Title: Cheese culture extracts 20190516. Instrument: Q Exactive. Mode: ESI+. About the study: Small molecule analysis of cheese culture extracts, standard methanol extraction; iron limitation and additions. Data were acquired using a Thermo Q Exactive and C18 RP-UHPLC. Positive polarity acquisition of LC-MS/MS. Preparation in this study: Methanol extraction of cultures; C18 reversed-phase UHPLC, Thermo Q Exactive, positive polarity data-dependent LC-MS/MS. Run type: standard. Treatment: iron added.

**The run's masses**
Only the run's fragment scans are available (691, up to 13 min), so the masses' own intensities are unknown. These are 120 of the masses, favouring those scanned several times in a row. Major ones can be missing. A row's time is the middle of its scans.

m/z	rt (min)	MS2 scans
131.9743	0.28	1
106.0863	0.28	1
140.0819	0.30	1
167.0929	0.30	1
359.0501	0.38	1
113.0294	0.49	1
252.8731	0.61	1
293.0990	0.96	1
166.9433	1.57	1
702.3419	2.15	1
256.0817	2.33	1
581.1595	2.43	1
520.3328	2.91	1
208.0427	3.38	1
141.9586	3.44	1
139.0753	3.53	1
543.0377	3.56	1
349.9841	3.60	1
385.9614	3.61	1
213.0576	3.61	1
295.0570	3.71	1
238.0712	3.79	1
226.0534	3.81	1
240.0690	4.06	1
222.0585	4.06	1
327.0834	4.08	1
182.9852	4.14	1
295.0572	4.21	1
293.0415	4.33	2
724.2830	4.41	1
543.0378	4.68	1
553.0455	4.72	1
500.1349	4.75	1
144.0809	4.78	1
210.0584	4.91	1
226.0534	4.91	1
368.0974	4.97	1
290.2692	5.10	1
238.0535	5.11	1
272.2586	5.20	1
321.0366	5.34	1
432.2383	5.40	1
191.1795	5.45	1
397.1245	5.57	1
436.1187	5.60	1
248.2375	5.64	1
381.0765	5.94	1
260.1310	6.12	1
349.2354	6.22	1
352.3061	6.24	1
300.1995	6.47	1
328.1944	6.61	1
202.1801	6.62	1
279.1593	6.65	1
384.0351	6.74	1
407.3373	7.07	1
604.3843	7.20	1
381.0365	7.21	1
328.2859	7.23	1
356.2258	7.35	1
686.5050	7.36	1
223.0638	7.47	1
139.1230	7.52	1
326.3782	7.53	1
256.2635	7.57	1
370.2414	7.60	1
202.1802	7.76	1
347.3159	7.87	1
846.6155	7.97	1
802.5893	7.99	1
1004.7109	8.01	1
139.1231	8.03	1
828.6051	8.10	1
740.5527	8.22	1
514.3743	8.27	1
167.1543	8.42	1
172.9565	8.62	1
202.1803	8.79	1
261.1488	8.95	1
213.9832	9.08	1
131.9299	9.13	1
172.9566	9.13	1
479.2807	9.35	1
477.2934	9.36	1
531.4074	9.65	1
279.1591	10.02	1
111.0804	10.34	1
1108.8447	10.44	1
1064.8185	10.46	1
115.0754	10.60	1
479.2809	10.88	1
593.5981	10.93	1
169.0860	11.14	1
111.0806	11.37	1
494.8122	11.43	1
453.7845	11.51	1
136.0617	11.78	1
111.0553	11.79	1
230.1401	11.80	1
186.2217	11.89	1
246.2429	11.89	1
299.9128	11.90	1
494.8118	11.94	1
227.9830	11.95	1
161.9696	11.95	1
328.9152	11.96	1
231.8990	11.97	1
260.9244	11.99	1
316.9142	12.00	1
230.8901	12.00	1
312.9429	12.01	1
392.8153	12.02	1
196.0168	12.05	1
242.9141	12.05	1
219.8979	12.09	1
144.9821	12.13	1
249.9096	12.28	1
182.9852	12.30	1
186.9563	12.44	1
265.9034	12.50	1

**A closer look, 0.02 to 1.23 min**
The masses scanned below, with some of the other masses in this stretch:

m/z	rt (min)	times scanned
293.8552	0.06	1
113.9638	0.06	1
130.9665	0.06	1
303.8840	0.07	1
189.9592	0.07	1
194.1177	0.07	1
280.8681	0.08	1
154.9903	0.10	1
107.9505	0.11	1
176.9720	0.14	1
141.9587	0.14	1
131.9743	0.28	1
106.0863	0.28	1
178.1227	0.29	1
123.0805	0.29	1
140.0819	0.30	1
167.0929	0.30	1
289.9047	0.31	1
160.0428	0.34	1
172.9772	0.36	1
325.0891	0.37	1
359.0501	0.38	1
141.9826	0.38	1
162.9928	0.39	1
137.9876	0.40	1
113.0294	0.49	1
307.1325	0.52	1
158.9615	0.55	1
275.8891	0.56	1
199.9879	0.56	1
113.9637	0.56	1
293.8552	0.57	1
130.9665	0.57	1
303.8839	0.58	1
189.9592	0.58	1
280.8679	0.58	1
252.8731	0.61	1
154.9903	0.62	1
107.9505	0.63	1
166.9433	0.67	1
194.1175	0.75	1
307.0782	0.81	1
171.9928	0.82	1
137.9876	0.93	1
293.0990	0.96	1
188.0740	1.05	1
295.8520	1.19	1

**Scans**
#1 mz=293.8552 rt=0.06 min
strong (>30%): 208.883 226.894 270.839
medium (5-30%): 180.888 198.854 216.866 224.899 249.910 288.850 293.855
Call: Likely inorganic or metal-containing ion. (p = 0.80)

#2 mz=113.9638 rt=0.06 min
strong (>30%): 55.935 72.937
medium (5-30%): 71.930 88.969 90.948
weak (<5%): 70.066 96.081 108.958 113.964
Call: Likely inorganic or metal-containing ion. (p = 0.80)

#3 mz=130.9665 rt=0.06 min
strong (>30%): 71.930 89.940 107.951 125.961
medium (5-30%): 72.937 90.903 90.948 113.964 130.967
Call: Likely inorganic or metal-containing ion. (p = 0.80)

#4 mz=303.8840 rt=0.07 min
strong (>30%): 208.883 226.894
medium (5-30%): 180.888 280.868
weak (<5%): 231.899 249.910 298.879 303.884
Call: Likely inorganic or metal-containing ion. (p = 0.80)

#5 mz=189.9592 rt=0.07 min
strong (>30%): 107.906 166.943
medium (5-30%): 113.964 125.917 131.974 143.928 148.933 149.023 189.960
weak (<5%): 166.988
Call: Likely inorganic or metal-containing ion. (p = 0.80)

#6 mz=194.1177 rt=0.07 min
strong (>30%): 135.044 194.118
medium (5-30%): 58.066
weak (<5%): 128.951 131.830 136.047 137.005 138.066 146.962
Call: Ion formula probably C11H16NO2+. (p = 0.66).
Peaks: 194.118 C11H16NO2+ (precursor) | 135.044 C8H7O2+ | 58.066 C3H8N+
Ranked candidates for C11H16NO2 [M]+: (3-carboxyphenyl)methyl-trimethylazanium, C[N+](C)(C)Cc1cccc(C(=O)O)c1, p=28% | (4-carboxyphenyl)methyl-trimethylazanium, C[N+](C)(C)Cc1ccc(C(=O)O)cc1, p=5% | something else, p=67%

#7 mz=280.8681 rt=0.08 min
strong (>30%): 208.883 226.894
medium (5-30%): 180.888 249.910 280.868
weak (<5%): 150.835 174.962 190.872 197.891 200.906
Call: Likely inorganic or metal-containing ion. (p = 0.80)

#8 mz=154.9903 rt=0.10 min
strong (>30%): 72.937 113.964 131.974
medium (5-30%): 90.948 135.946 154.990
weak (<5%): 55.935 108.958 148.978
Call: Likely inorganic or metal-containing ion. (p = 0.80)

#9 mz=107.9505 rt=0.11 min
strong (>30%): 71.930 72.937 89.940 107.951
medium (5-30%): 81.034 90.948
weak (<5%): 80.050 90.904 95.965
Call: Likely inorganic or metal-containing ion. (p = 0.80)

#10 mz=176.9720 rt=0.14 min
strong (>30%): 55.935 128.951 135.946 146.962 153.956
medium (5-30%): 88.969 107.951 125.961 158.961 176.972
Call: Likely inorganic or metal-containing ion. (p = 0.80)

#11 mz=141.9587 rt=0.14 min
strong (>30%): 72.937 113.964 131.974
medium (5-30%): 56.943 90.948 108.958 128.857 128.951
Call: Likely inorganic or metal-containing ion. (p = 0.80)

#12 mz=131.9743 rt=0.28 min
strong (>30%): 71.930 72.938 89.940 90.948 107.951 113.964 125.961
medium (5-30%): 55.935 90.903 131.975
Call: Likely inorganic or metal-containing ion. (p = 0.80)

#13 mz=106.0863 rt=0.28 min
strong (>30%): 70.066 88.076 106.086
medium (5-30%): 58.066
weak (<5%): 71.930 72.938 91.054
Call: Likely Diethanolamine, OCCNCCO or a close isomer (C4H11NO2, [M+H]+). (p = 0.87). Likely class: Organonitrogen compounds.
Peaks: 106.086 C4H12NO2+ (precursor) | 88.076 C4H10NO+ | 70.066 C4H8N+ | 58.066 C3H8N+
Ranked candidates for C4H11NO2 [M+H]+: Diethanolamine, OCCNCCO, p=46% | something else, p=54%

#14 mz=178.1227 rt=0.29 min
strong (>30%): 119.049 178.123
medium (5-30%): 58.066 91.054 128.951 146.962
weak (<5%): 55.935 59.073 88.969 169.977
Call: Ion formula C11H16NO+; adduct and structure open. (p = 1.00).
Peaks: 178.123 C11H16NO+ (precursor) | 119.049 C8H7O+ | 91.054 C7H7+ | 58.066 C3H8N+

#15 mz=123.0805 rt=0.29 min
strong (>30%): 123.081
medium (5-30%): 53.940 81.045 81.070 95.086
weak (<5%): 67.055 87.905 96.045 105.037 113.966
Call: Ion formula C8H11O+; adduct and structure open.

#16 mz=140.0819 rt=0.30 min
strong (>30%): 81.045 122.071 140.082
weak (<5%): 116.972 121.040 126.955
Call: Ion formula probably C6H10N3O+. This ion alone may not settle the call. (p = 0.90).
Peaks: 140.082 C6H10N3O+ (precursor) | 122.071 C6H8N3+ | 81.045 C4H5N2+

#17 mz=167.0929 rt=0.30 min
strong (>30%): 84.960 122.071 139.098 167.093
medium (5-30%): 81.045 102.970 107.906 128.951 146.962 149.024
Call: Ion formula probably C7H11N4O+. A better scan would help confirm this.

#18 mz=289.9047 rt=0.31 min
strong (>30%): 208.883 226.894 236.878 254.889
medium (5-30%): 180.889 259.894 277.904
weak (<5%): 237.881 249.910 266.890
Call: Likely inorganic or metal-containing ion. (p = 0.80)

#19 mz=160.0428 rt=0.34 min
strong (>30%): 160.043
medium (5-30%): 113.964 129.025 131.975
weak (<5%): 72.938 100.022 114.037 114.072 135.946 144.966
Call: Ion formula probably C6H10NO2S+.

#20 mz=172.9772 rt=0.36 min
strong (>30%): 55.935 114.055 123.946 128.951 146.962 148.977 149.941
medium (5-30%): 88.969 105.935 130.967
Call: Likely inorganic or metal-containing ion. (p = 0.80)

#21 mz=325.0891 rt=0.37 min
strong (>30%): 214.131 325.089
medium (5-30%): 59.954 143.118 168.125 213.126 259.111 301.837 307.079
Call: Tentative formulas, best first: C11H21N2O5S2+ 0.50. The first would be C11H20N2O5S2 as [M+H]+. Assuming C11H21N2O5S2+: peaks explained: 307.079 C11H19N2O4S2+, 259.111 C11H19N2O3S+, 143.118 C7H15N2O+. Neutral losses: H2O to 307.079.

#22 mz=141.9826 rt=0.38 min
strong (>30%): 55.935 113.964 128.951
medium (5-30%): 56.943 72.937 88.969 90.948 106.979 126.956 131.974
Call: Likely inorganic or metal-containing ion. (p = 0.80)

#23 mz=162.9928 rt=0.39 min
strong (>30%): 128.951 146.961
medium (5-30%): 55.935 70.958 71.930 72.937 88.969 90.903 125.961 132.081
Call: Likely inorganic or metal-containing ion. (p = 0.80)

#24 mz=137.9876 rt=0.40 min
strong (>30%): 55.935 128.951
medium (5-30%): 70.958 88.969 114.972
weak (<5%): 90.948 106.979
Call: Likely inorganic or metal-containing ion. (p = 0.80)

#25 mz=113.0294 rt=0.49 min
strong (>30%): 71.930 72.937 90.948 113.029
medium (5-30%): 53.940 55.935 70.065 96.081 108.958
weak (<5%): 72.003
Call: No confident match or formula.

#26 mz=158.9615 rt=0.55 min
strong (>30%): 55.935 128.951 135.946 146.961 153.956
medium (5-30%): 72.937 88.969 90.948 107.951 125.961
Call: Likely salt cluster ion. (p = 0.80)

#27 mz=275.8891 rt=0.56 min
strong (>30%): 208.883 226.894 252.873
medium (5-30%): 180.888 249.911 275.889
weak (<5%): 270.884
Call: Likely inorganic or metal-containing ion. (p = 0.80)

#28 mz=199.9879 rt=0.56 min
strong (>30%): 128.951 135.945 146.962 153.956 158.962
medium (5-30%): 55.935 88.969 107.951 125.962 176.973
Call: Likely inorganic or metal-containing ion. (p = 0.80)

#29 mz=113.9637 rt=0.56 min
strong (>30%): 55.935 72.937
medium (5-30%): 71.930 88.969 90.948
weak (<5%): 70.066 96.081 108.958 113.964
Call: Likely inorganic or metal-containing ion. (p = 0.80)

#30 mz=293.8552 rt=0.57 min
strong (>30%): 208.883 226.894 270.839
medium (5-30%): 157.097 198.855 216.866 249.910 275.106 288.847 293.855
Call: Likely inorganic or metal-containing ion. (p = 0.80)

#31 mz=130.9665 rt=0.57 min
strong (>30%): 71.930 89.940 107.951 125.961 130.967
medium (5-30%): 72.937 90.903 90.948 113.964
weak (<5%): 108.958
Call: Likely inorganic or metal-containing ion. (p = 0.80)

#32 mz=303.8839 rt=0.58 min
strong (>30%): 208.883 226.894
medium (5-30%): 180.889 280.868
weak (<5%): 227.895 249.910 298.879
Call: Likely inorganic or metal-containing ion. (p = 0.80)

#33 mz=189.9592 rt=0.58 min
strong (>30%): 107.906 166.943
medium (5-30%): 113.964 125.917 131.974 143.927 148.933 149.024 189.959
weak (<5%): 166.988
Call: Likely inorganic or metal-containing ion. (p = 0.80)

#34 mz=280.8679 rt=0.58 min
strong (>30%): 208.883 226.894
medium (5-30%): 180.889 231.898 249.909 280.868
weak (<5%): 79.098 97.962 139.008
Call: Likely inorganic or metal-containing ion. (p = 0.80)

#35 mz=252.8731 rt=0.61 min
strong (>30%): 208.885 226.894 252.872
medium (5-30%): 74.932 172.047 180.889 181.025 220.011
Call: Likely inorganic or metal-containing ion. (p = 0.80)

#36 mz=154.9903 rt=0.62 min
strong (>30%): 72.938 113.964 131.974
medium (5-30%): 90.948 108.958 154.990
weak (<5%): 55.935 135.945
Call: Likely inorganic or metal-containing ion. (p = 0.80)

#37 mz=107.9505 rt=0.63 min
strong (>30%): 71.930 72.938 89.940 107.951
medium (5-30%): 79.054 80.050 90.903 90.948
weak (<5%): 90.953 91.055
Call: Likely inorganic or metal-containing ion. (p = 0.80)

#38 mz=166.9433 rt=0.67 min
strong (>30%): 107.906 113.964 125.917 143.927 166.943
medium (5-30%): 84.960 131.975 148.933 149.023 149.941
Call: Likely inorganic or metal-containing ion. (p = 0.80)

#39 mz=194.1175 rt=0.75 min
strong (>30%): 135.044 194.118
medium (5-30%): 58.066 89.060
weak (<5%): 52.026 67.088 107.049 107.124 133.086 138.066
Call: C11H16NO2+; most likely C11H16NO2 as [M]+. No structure assigned. (p = 0.86).
Peaks: 194.118 C11H16NO2+ (precursor) | 135.044 C8H7O2+ | 107.049 C7H7O+ | 58.066 C3H8N+
Ranked candidates for C11H16NO2 [M]+: (4-carboxyphenyl)methyl-trimethylazanium, C[N+](C)(C)Cc1ccc(C(=O)O)cc1, p=54% | (3-carboxyphenyl)methyl-trimethylazanium, C[N+](C)(C)Cc1cccc(C(=O)O)c1, p=6% | something else, p=40%

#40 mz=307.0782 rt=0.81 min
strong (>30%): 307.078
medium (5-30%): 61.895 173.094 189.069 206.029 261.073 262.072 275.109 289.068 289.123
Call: C11H19N2O4S2+; most likely C11H18N2O4S2 as [M+H]+. No structure assigned. (p = 0.89). Likely class: Carboxylic acids and derivatives. A better scan would help confirm this.
Peaks: 307.078 C11H19N2O4S2+ (precursor) | 289.068 C11H17N2O3S2+ | 261.073 C10H17N2O2S2+ | 189.069 C7H13N2O2S+

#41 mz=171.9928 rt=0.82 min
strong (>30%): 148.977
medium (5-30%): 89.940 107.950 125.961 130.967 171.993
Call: Likely inorganic or metal-containing ion. (p = 0.80)

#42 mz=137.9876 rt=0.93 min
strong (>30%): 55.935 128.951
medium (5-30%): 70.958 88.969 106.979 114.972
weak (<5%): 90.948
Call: Likely inorganic or metal-containing ion. (p = 0.80)

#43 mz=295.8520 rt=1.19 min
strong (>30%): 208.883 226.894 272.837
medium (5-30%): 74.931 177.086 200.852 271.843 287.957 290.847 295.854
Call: Likely inorganic or metal-containing ion. (p = 0.80)

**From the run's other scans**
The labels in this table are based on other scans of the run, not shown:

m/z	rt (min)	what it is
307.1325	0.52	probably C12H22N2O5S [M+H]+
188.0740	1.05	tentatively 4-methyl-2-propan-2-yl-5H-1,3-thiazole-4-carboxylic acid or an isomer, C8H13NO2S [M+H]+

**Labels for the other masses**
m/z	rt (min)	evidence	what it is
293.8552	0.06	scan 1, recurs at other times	probably an inorganic or metal-containing ion (perhaps background, or a peak's tail)
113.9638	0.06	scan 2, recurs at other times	probably an inorganic or metal-containing ion (perhaps background, or a peak's tail)
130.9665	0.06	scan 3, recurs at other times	probably an inorganic or metal-containing ion (perhaps background, or a peak's tail)
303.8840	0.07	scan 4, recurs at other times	probably an inorganic or metal-containing ion (perhaps background, or a peak's tail)
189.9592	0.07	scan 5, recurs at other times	probably an inorganic or metal-containing ion (perhaps background, or a peak's tail)
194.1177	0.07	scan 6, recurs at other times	tentatively C11H16NO2+ (perhaps background, or a peak's tail)
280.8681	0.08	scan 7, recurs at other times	probably an inorganic or metal-containing ion (perhaps background, or a peak's tail)
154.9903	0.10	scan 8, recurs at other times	probably an inorganic or metal-containing ion (perhaps background, or a peak's tail)
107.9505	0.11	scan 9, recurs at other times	probably an inorganic or metal-containing ion (perhaps background, or a peak's tail)
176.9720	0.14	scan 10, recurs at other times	probably an inorganic or metal-containing ion (perhaps background, or a peak's tail)
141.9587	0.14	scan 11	probably an inorganic or metal-containing ion
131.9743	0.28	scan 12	probably an inorganic or metal-containing ion
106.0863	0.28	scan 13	likely Diethanolamine or an isomer, C4H11NO2 [M+H]+, usually a lab contaminant
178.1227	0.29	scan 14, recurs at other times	C11H16NO+ (perhaps background, or a peak's tail)
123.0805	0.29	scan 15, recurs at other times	probably C8H11O+ (perhaps background, or a peak's tail)
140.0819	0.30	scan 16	tentatively C6H10N3O+
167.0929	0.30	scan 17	tentatively C7H11N4O+
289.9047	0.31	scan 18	probably an inorganic or metal-containing ion
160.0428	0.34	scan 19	tentatively C6H10NO2S+
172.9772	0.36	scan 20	probably an inorganic or metal-containing ion
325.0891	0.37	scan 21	unassigned
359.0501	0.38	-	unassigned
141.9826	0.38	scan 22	probably an inorganic or metal-containing ion
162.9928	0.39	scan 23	probably an inorganic or metal-containing ion
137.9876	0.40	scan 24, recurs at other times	probably an inorganic or metal-containing ion (perhaps background, or a peak's tail)
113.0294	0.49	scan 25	unassigned
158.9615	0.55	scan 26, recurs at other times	probably a salt cluster ion (perhaps background, or a peak's tail)
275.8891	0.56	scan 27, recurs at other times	probably an inorganic or metal-containing ion (perhaps background, or a peak's tail)
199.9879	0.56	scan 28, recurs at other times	probably an inorganic or metal-containing ion (perhaps background, or a peak's tail)
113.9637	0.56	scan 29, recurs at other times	probably an inorganic or metal-containing ion (perhaps background, or a peak's tail)
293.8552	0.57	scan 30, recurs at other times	probably an inorganic or metal-containing ion (perhaps background, or a peak's tail)
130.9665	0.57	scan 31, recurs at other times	probably an inorganic or metal-containing ion (perhaps background, or a peak's tail)
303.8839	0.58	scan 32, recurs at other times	probably an inorganic or metal-containing ion (perhaps background, or a peak's tail)
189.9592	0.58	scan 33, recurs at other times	probably an inorganic or metal-containing ion (perhaps background, or a peak's tail)
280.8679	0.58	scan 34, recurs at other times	probably an inorganic or metal-containing ion (perhaps background, or a peak's tail)
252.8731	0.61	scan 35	probably an inorganic or metal-containing ion
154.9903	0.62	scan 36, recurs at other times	probably an inorganic or metal-containing ion (perhaps background, or a peak's tail)
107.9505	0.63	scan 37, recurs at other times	probably an inorganic or metal-containing ion (perhaps background, or a peak's tail)
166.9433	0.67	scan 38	probably an inorganic or metal-containing ion
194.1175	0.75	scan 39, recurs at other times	probably C11H16NO2 [M]+ (perhaps background, or a peak's tail)
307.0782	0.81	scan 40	probably C11H18N2O4S2 [M+H]+
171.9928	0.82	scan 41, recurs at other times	probably an inorganic or metal-containing ion (perhaps background, or a peak's tail)
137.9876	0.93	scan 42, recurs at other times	probably an inorganic or metal-containing ion (perhaps background, or a peak's tail)
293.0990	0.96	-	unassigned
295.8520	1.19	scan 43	probably an inorganic or metal-containing ion